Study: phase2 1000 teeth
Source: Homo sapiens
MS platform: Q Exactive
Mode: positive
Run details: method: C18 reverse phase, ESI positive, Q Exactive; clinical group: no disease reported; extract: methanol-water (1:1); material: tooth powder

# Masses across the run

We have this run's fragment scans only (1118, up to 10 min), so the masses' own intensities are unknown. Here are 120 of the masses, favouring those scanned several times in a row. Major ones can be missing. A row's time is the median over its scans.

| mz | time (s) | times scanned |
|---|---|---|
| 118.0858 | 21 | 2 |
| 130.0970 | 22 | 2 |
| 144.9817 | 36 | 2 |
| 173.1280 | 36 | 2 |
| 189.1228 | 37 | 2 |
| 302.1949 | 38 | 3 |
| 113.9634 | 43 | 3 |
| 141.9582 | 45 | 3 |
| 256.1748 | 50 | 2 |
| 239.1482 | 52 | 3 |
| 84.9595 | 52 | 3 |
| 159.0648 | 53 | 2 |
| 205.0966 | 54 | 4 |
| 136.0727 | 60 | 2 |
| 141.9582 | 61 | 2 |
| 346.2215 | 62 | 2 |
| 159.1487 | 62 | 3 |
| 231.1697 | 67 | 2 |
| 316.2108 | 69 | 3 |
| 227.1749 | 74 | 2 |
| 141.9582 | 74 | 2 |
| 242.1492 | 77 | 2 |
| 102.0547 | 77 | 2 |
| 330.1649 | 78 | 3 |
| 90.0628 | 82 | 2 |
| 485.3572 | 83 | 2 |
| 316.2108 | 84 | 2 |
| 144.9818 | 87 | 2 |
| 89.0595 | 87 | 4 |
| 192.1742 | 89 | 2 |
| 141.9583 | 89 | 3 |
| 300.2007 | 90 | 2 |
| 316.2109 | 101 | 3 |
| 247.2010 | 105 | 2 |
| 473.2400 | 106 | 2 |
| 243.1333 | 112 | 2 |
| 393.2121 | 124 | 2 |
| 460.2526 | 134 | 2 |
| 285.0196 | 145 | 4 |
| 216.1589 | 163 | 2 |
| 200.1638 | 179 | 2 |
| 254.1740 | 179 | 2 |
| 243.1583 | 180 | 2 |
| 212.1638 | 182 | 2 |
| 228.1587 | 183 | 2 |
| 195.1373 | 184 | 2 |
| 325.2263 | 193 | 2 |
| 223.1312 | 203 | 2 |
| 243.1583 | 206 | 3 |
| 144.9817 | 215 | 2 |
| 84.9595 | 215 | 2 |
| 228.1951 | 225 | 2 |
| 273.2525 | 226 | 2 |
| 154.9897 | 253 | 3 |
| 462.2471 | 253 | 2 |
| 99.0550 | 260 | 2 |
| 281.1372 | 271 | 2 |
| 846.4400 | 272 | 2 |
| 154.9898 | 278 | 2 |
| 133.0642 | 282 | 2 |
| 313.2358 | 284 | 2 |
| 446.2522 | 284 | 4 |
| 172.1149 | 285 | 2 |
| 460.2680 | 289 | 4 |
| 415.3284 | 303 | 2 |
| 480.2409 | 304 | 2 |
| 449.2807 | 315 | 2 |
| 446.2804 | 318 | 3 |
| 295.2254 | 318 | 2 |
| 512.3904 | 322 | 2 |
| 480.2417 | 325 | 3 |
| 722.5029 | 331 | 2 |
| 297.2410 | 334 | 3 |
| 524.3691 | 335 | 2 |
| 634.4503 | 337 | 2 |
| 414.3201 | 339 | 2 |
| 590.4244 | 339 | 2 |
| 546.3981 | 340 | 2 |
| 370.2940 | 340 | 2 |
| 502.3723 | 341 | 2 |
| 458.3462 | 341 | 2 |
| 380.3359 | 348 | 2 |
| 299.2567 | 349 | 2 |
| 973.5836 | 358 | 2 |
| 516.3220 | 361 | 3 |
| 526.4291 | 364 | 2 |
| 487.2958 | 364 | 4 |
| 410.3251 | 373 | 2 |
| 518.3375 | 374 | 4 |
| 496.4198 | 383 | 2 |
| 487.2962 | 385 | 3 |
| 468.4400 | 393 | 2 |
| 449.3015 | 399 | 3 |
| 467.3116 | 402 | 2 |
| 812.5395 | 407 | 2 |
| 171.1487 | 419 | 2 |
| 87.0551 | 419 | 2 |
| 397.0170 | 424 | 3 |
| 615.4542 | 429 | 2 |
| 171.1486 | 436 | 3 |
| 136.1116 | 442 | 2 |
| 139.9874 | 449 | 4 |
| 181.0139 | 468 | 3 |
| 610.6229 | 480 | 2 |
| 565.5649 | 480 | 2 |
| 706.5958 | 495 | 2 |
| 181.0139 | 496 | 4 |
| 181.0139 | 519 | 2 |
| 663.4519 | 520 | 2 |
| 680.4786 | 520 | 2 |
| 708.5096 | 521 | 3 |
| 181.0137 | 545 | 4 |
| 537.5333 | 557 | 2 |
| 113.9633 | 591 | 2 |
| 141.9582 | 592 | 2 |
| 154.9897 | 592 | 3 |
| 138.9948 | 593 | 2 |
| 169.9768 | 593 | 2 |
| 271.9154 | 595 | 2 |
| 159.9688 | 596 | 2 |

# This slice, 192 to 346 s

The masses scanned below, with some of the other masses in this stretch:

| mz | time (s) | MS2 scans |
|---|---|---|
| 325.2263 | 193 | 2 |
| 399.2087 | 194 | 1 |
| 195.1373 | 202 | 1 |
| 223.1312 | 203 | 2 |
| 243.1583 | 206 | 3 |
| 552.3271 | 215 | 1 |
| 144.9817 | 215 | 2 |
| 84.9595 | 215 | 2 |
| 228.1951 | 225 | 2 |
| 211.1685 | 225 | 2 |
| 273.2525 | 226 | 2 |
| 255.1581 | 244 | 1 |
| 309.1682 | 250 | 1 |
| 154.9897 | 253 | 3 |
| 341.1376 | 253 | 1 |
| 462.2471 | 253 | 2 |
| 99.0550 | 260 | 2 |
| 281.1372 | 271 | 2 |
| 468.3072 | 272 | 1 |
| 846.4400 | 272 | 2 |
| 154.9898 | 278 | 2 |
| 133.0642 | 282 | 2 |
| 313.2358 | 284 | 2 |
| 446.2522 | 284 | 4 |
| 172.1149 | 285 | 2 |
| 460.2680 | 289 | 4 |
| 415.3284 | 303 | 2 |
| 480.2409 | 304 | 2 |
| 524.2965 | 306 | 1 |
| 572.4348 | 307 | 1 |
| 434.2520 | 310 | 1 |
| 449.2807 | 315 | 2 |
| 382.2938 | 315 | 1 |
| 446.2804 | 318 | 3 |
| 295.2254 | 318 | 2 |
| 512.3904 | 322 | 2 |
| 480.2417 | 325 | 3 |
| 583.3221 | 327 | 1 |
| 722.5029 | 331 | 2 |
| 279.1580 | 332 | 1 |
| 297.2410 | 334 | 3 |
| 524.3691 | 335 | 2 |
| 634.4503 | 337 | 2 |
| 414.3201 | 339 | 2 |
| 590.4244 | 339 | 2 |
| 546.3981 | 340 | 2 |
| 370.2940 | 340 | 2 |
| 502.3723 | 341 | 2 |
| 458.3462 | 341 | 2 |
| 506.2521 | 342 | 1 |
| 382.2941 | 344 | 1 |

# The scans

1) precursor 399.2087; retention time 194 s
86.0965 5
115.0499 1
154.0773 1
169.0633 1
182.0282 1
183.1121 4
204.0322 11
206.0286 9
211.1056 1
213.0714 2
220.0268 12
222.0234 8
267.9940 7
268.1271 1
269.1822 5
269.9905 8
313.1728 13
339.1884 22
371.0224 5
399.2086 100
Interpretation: Ion C17H32N2NaO7+, likely [M+Na]+ of C17H32N2O7; structure open. This scan alone may not settle the call. Confidence 0.86.
Peak formulas, by exact mass: 86.0965 C5H12N+ | 115.0499 C4H7N2O2+ | 182.0282 C4H8NO7+ | 183.1121 C9H15N2O2+ | 206.0286 C6H8NO7+ (loss of C11H24NNa) | 211.1056 C8H16N2NaO3+ (loss of C9H16O4) | 213.0714 C5H13N2O7+ (loss of C12H19Na) | 269.1822 C12H26N2NaO3+ (loss of C5H6O4) | 313.1728 C13H26N2NaO5+ (loss of C4H6O2) | 339.1884 C15H28N2NaO5+ (loss of C2H4O2) | 399.2086 C17H32N2NaO7+ (precursor)

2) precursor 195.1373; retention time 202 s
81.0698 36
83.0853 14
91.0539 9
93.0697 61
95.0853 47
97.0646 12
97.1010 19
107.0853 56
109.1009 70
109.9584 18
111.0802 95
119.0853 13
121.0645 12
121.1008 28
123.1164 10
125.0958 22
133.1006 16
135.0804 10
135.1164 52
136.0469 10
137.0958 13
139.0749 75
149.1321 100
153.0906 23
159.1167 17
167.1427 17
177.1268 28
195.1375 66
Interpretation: Ion formula C12H19O2+; adduct and structure open. Confidence 1.00.
Peak formulas, by exact mass: 81.0698 C6H9+ (loss of C6H10O2) | 83.0853 C6H11+ (loss of C6H8O2) | 91.0539 C7H7+ (loss of C5H12O2) | 93.0697 C7H9+ (loss of C5H10O2) | 95.0853 C7H11+ (loss of C5H8O2) | 97.0646 C6H9O+ (loss of C6H10O) | 97.1010 C7H13+ (loss of C5H6O2) | 107.0853 C8H11+ (loss of C4H8O2) | 109.1009 C8H13+ (loss of C4H6O2) | 111.0802 C7H11O+ (loss of C5H8O) | 119.0853 C9H11+ (loss of C3H8O2) | 121.0645 C8H9O+ (loss of C4H10O) | 121.1008 C9H13+ (loss of C3H6O2) | 123.1164 C9H15+ (loss of C3H4O2) | 125.0958 C8H13O+ (loss of C4H6O) | 133.1006 C10H13+ (loss of C2H6O2) | 135.0804 C9H11O+ (loss of C3H8O) | 135.1164 C10H15+ (loss of C2H4O2) | 137.0958 C9H13O+ (loss of C3H6O) | 139.0749 C8H11O2+ (loss of C4H8) | 149.1321 C11H17+ (loss of CH2O2) | 153.0906 C9H13O2+ (loss of C3H6) | 159.1167 C12H15+ (loss of 2 H2O) | 167.1427 C11H19O+ (loss of CO) | 177.1268 C12H17O+ (loss of H2O) | 195.1375 C12H19O2+ (precursor)

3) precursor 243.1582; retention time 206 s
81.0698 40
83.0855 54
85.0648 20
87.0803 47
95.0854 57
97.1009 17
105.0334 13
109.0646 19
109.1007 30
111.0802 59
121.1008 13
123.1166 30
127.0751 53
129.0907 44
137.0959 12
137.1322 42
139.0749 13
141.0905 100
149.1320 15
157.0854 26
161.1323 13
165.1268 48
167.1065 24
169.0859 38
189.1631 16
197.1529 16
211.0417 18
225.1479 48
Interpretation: Ion C13H23O4+, likely [M+H]+ of C13H22O4; structure open. Confidence 0.81.
Peak formulas, by exact mass: 81.0698 C6H9+ (loss of C7H14O4) | 83.0855 C6H11+ (loss of C7H12O4) | 85.0648 C5H9O+ (loss of C8H14O3) | 87.0803 C5H11O+ (loss of C8H12O3) | 95.0854 C7H11+ (loss of C6H12O4) | 97.1009 C7H13+ (loss of C6H10O4) | 105.0334 C7H5O+ | 109.0646 C7H9O+ (loss of C6H14O3) | 109.1007 C8H13+ (loss of C5H10O4) | 111.0802 C7H11O+ (loss of C6H12O3) | 121.1008 C9H13+ (loss of C4H10O4) | 123.1166 C9H15+ (loss of C4H8O4) | 127.0751 C7H11O2+ (loss of C6H12O2) | 129.0907 C7H13O2+ (loss of C6H10O2) | 137.0959 C9H13O+ (loss of C4H10O3) | 137.1322 C10H17+ (loss of C3H6O4) | 139.0749 C8H11O2+ (loss of C5H12O2) | 141.0905 C8H13O2+ (loss of C5H10O2) | 149.1320 C11H17+ (loss of C2H6O4) | 157.0854 C8H13O3+ (loss of C5H10O) | 161.1323 C12H17+ | 165.1268 C11H17O+ (loss of C2H6O3) | 167.1065 C10H15O2+ (loss of C3H8O2) | 169.0859 C9H13O3+ (loss of C4H10O) | 197.1529 C12H21O2+ (loss of CH2O2) | 225.1479 C13H21O3+ (loss of H2O)

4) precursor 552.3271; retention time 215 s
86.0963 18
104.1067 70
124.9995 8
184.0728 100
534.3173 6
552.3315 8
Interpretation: Tentatively the lipid LPC 18:2;O2 (C26H50NO9P, [M+H]+). Confidence 0.91.
Peak formulas, by exact mass: 86.0963 C5H12N+ | 104.1067 C5H14NO+ | 124.9995 C2H6O4P+ | 184.0728 C5H15NO4P+ | 534.3173 C26H49NO8P+ (loss of H2O) | 552.3315 C26H51NO9P+ (precursor)

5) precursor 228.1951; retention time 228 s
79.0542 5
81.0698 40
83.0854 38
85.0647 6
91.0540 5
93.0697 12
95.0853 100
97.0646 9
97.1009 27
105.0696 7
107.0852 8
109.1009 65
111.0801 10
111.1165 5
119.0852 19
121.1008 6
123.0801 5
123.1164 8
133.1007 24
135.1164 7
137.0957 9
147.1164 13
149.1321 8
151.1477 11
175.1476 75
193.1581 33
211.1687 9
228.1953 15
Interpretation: Ion formula C13H26NO2+; adduct and structure open. Confidence 1.00. Class: Fatty Acyls.
Peak formulas, by exact mass: 79.0542 C6H7+ | 81.0698 C6H9+ (loss of C7H17NO2) | 83.0854 C6H11+ (loss of C7H15NO2) | 85.0647 C5H9O+ (loss of C8H17NO) | 91.0540 C7H7+ | 93.0697 C7H9+ | 95.0853 C7H11+ (loss of C6H15NO2) | 97.0646 C6H9O+ (loss of C7H17NO) | 97.1009 C7H13+ (loss of C6H13NO2) | 105.0696 C8H9+ | 107.0852 C8H11+ | 109.1009 C8H13+ (loss of C5H13NO2) | 111.0801 C7H11O+ (loss of C6H15NO) | 111.1165 C8H15+ (loss of C5H11NO2) | 119.0852 C9H11+ | 121.1008 C9H13+ | 123.0801 C8H11O+ | 123.1164 C9H15+ (loss of C4H11NO2) | 133.1007 C10H13+ | 135.1164 C10H15+ | 147.1164 C11H15+ | 149.1321 C11H17+ | 151.1477 C11H19+ (loss of C2H7NO2) | 175.1476 C13H19+ (loss of 2 H2O + NH3) | 193.1581 C13H21O+ (loss of H2O + NH3) | 211.1687 C13H23O2+ (loss of NH3) | 228.1953 C13H26NO2+ (precursor)

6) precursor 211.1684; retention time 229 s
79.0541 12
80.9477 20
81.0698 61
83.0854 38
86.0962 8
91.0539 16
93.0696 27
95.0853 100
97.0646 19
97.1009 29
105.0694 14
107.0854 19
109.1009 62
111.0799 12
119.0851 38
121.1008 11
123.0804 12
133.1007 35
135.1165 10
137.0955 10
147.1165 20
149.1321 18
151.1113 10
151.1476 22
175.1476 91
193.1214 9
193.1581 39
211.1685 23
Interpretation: Ion formula C13H23O2+; adduct and structure open. Confidence 1.00.
Peak formulas, by exact mass: 79.0541 C6H7+ (loss of C7H16O2) | 81.0698 C6H9+ (loss of C7H14O2) | 83.0854 C6H11+ (loss of C7H12O2) | 91.0539 C7H7+ | 93.0696 C7H9+ (loss of C6H14O2) | 95.0853 C7H11+ (loss of C6H12O2) | 97.0646 C6H9O+ (loss of C7H14O) | 97.1009 C7H13+ (loss of C6H10O2) | 105.0694 C8H9+ | 107.0854 C8H11+ (loss of C5H12O2) | 109.1009 C8H13+ (loss of C5H10O2) | 111.0799 C7H11O+ (loss of C6H12O) | 121.1008 C9H13+ (loss of C4H10O2) | 123.0804 C8H11O+ (loss of C5H12O) | 133.1007 C10H13+ | 135.1165 C10H15+ (loss of C3H8O2) | 137.0955 C9H13O+ (loss of C4H10O) | 147.1165 C11H15+ | 149.1321 C11H17+ (loss of C2H6O2) | 151.1113 C10H15O+ (loss of C3H8O) | 151.1476 C11H19+ (loss of C2H4O2) | 175.1476 C13H19+ (loss of 2 H2O) | 193.1581 C13H21O+ (loss of H2O) | 211.1685 C13H23O2+ (precursor)

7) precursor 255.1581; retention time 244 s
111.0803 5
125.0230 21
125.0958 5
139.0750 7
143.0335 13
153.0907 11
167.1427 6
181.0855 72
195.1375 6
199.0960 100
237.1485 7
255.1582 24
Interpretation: Ion formula C14H23O4+; adduct and structure open. Confidence 0.99.
Peak formulas, by exact mass: 111.0803 C7H11O+ (loss of C7H12O3) | 125.0230 C6H5O3+ (loss of C8H18O) | 125.0958 C8H13O+ (loss of C6H10O3) | 139.0750 C8H11O2+ (loss of C6H12O2) | 143.0335 C6H7O4+ (loss of C8H16) | 153.0907 C9H13O2+ (loss of C5H10O2) | 167.1427 C11H19O+ (loss of C3H4O3) | 181.0855 C10H13O3+ (loss of C4H10O) | 195.1375 C12H19O2+ (loss of C2H4O2) | 199.0960 C10H15O4+ (loss of C4H8) | 237.1485 C14H21O3+ (loss of H2O) | 255.1582 C14H23O4+ (precursor)

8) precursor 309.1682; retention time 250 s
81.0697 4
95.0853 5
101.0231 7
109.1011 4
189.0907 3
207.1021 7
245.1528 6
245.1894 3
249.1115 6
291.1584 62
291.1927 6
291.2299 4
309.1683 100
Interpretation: Ion C17H25O5+, likely [M+H]+ of C17H24O5; structure open. Confidence 0.92.
Peak formulas, by exact mass: 81.0697 C6H9+ | 95.0853 C7H11+ | 101.0231 C4H5O3+ | 109.1011 C8H13+ | 189.0907 C12H13O2+ (loss of C5H12O3) | 245.1528 C16H21O2+ (loss of CH2O2 + H2O) | 249.1115 C14H17O4+ (loss of C3H8O) | 291.1584 C17H23O4+ (loss of H2O) | 309.1683 C17H25O5+ (precursor)

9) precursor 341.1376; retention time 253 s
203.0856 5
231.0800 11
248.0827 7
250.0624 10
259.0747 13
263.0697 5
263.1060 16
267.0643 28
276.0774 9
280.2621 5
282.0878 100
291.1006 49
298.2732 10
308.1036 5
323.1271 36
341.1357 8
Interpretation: Ion formula C20H21O5+; adduct and structure open. Confidence 1.00.
Peak formulas, by exact mass: 203.0856 C16H11+ (loss of C4H10O5) | 231.0800 C17H11O+ | 259.0747 C18H11O2+ | 263.0697 C17H11O3+ | 263.1060 C18H15O2+ (loss of C2H6O3) | 267.0643 C16H11O4+ (loss of C4H10O) | 282.0878 C17H14O4+• | 291.1006 C19H15O3+ | 323.1271 C20H19O4+ (loss of H2O) | 341.1357 C20H21O5+ (precursor)

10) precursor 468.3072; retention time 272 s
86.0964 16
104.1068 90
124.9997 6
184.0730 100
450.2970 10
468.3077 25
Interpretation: [M+H]+ of LPC 14:0, C22H46NO7P (rule-based lipid annotation).
Peak formulas, by exact mass: 86.0964 C5H12N+ | 104.1068 C5H14NO+ | 124.9997 C2H6O4P+ | 184.0730 C5H15NO4P+ | 450.2970 C22H45NO6P+ (loss of H2O) | 468.3077 C22H47NO7P+ (precursor)

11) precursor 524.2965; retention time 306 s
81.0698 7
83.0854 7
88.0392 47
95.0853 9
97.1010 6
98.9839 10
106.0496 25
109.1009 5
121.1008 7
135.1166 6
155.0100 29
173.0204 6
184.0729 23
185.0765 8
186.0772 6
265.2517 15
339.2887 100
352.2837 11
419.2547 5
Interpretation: Tentative: LPS 18:1 (C24H46NO9P, [M+H]+).
Peak formulas, by exact mass: 81.0698 C6H9+ | 88.0392 C3H6NO2+ | 98.9839 H4O4P+ | 106.0496 C3H8NO3+ | 109.1009 C8H13+ | 121.1008 C9H13+ | 155.0100 C3H8O5P+ | 173.0204 C3H10O6P+ | 265.2517 C18H33O+ | 339.2887 C21H39O3+ (loss of C3H8NO6P) | 352.2837 C21H38NO3+ (loss of C3H9O6P)

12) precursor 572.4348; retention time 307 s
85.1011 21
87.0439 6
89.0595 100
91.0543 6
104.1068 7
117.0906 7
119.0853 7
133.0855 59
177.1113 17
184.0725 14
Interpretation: Ion formula C28H62NO10+; adduct and structure open. Confidence 1.00.
Peak formulas, by exact mass: 85.1011 C6H13+ | 87.0439 C4H7O2+ | 89.0595 C4H9O2+ | 91.0543 C7H7+ | 117.0906 C6H13O2+ | 119.0853 C9H11+ | 133.0855 C6H13O3+ | 177.1113 C8H17O4+

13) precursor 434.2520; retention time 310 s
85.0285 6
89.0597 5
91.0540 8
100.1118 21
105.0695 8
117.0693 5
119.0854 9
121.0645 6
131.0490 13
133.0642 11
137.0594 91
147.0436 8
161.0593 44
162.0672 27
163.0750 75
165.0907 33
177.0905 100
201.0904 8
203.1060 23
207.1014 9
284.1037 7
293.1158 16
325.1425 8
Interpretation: Ion formula C24H36NO6+; adduct and structure open. Confidence 0.95.
Peak formulas, by exact mass: 85.0285 C4H5O2+ | 91.0540 C7H7+ | 105.0695 C8H9+ | 117.0693 C9H9+ | 119.0854 C9H11+ | 121.0645 C8H9O+ | 131.0490 C9H7O+ | 133.0642 C9H9O+ | 137.0594 C8H9O2+ | 147.0436 C9H7O2+ | 161.0593 C10H9O2+ | 162.0672 C10H10O2+• | 163.0750 C10H11O2+ | 165.0907 C10H13O2+ | 177.0905 C11H13O2+ | 201.0904 C13H13O2+ | 203.1060 C13H15O2+ | 207.1014 C12H15O3+

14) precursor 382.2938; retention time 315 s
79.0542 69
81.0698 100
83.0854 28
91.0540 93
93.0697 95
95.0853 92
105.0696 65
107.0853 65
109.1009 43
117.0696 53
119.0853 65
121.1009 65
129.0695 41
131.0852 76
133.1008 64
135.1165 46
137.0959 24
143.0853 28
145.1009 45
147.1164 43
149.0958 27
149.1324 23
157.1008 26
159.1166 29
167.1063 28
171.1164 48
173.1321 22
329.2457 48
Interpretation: Ion formula C22H40NO4+; adduct and structure open. Confidence 1.00.
Peak formulas, by exact mass: 79.0542 C6H7+ | 81.0698 C6H9+ | 83.0854 C6H11+ | 91.0540 C7H7+ | 93.0697 C7H9+ | 95.0853 C7H11+ | 105.0696 C8H9+ | 107.0853 C8H11+ | 109.1009 C8H13+ | 117.0696 C9H9+ | 119.0853 C9H11+ | 121.1009 C9H13+ | 129.0695 C10H9+ | 131.0852 C10H11+ | 133.1008 C10H13+ | 135.1165 C10H15+ | 137.0959 C9H13O+ | 143.0853 C11H11+ | 145.1009 C11H13+ | 147.1164 C11H15+ | 149.0958 C10H13O+ | 149.1324 C11H17+ | 157.1008 C12H13+ | 159.1166 C12H15+ | 167.1063 C10H15O2+ | 171.1164 C13H15+ | 173.1321 C13H17+ | 329.2457 C22H33O2+ (loss of 2 H2O + NH3)

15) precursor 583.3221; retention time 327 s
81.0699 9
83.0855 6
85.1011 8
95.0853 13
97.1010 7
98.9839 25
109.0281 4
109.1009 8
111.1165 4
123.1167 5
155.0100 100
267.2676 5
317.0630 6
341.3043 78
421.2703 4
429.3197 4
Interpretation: Probably LPI 18:0, C27H53O12P, as [M+H-H2O]+. Confidence 0.80.
Peak formulas, by exact mass: 81.0699 C6H9+ | 83.0855 C6H11+ | 85.1011 C6H13+ | 95.0853 C7H11+ | 97.1010 C7H13+ | 98.9839 H4O4P+ | 109.0281 C6H5O2+ | 109.1009 C8H13+ | 111.1165 C8H15+ | 123.1167 C9H15+ | 155.0100 C3H8O5P+ | 267.2676 C18H35O+ | 317.0630 C9H18O10P+ | 341.3043 C21H41O3+ | 421.2703 C21H42O6P+ (loss of C6H10O5) | 429.3197 C24H45O6+ (loss of C3H7O5P)

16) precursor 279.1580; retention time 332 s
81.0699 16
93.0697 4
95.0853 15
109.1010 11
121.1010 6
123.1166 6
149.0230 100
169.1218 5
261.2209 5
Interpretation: Formula C16H22O4, ion [M+H]+. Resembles Dibutyl phthalate (CCCCOC(=O)c1ccccc1C(=O)OCCCC) but not peak for peak; possibly an isomer. Belongs to Benzenoids > Benzene and substituted derivatives.
Peak formulas, by exact mass: 81.0699 C6H9+ (loss of C10H14O4) | 93.0697 C7H9+ (loss of C9H14O4) | 95.0853 C7H11+ (loss of C9H12O4) | 109.1010 C8H13+ (loss of C8H10O4) | 121.1010 C9H13+ (loss of C7H10O4) | 123.1166 C9H15+ (loss of C7H8O4) | 149.0230 C8H5O3+ (loss of C8H18O)

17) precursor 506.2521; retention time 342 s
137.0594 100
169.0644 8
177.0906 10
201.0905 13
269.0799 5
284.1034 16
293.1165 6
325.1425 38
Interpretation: Ion C30H36NO6+, likely [M+NH4]+ of C30H32O6; structure open. Confidence 0.97.
Peak formulas, by exact mass: 137.0594 C8H9O2+ | 169.0644 C12H9O+ | 177.0906 C11H13O2+ | 201.0905 C13H13O2+ | 269.0799 C16H13O4+ | 284.1034 C17H16O4+• | 293.1165 C19H17O3+ | 325.1425 C20H21O4+ (loss of C10H15NO2)
Possible structures for C30H32O6 [M+NH4]+ (probability): C=CCc1ccc(OCC2c3cc(CC=C)cc(OC)c3OC2c2ccc(O)c(OC)c2)c(OC)c1, p=0.15 | none of these, p=0.85

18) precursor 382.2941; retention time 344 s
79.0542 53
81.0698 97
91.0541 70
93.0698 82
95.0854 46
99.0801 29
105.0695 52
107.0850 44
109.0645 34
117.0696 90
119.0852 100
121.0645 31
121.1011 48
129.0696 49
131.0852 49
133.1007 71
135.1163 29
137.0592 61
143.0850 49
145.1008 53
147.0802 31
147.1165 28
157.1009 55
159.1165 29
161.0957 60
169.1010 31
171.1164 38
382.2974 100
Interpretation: Level 3: related to the [M+NH4]+ ion of 7-hydroxy-1,4a-dimethyl-9-oxo-7-propan-2-yl-2,3,4,4b,5,6,10,10a-octahydrophenanthrene-1-carboxylic acid, CC(C)C1(O)C=C2C(=O)CC3C(C)(C(=O)O)CCCC3(C)C2CC1, with +C2H6 (+30.0470 Da). Formula C22H36O4, [M+NH4]+. Treat the relationship as a lead only.
Peak formulas, by exact mass: 79.0542 C6H7+ | 81.0698 C6H9+ | 91.0541 C7H7+ | 93.0698 C7H9+ | 95.0854 C7H11+ | 99.0801 C6H11O+ | 105.0695 C8H9+ | 107.0850 C8H11+ | 109.0645 C7H9O+ | 117.0696 C9H9+ | 119.0852 C9H11+ | 121.0645 C8H9O+ | 121.1011 C9H13+ | 129.0696 C10H9+ | 131.0852 C10H11+ | 133.1007 C10H13+ | 135.1163 C10H15+ | 143.0850 C11H11+ | 145.1008 C11H13+ | 147.0802 C10H11O+ | 147.1165 C11H15+ | 157.1009 C12H13+ | 159.1165 C12H15+ | 169.1010 C13H13+ | 171.1164 C13H15+ | 382.2974 C22H40NO4+ (precursor)

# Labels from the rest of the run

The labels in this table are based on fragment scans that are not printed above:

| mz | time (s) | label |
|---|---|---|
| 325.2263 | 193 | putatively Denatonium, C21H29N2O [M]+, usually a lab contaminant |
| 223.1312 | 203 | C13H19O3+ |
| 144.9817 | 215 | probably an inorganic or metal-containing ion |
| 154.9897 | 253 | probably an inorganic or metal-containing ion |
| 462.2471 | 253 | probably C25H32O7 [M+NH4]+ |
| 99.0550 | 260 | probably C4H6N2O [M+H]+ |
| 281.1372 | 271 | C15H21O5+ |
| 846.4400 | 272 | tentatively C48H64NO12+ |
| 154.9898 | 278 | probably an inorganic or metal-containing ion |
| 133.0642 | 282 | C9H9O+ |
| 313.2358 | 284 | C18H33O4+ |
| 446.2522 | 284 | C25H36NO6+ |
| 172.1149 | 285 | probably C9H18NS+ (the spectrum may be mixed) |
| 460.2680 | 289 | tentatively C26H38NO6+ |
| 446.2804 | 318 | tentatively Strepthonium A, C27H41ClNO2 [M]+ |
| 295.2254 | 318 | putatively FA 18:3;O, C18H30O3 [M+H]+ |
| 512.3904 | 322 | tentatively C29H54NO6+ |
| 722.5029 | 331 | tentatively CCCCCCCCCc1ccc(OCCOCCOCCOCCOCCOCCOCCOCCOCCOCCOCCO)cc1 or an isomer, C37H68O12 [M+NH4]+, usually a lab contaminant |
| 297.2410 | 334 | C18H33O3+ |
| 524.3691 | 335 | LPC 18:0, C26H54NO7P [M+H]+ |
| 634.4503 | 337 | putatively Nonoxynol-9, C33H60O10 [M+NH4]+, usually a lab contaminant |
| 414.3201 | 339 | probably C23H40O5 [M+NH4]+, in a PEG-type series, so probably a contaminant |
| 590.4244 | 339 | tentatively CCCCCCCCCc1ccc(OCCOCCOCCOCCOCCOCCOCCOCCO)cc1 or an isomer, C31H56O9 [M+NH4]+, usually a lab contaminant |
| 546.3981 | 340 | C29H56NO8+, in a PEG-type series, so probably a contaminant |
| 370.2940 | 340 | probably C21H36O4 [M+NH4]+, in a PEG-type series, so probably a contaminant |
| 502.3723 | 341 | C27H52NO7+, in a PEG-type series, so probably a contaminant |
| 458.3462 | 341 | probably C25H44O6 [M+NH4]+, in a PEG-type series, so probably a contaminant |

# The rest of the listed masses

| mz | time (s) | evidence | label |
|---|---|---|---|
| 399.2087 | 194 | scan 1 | probably C17H32N2O7 [M+Na]+ |
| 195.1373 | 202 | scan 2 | C12H19O2+ |
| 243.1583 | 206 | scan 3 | probably C13H22O4 [M+H]+ |
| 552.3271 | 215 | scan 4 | tentatively LPC 18:2;O2, C26H50NO9P [M+H]+ |
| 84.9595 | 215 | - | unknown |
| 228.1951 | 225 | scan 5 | C13H26NO2+ |
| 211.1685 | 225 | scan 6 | C13H23O2+ |
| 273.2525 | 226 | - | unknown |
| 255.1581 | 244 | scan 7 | C14H23O4+ |
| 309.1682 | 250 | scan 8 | probably C17H24O5 [M+H]+ |
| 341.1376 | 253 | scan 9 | C20H21O5+ |
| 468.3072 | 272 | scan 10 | LPC 14:0, C22H46NO7P [M+H]+ |
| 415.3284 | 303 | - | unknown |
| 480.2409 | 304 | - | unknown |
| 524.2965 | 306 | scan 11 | tentatively LPS 18:1 or an isomer, C24H46NO9P [M+H]+ |
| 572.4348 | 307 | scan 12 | C28H62NO10+ |
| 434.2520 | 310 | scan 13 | C24H36NO6+ |
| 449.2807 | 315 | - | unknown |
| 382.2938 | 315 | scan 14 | C22H40NO4+ |
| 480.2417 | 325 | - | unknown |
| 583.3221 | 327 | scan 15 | likely LPI 18:0, C27H53O12P [M+H-H2O]+ |
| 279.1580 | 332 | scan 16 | tentatively Dibutyl phthalate or an isomer, C16H22O4 [M+H]+, usually a lab contaminant |
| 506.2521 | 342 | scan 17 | probably C30H32O6 [M+NH4]+ |
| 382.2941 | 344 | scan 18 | probably C22H36O4 [M+NH4]+ |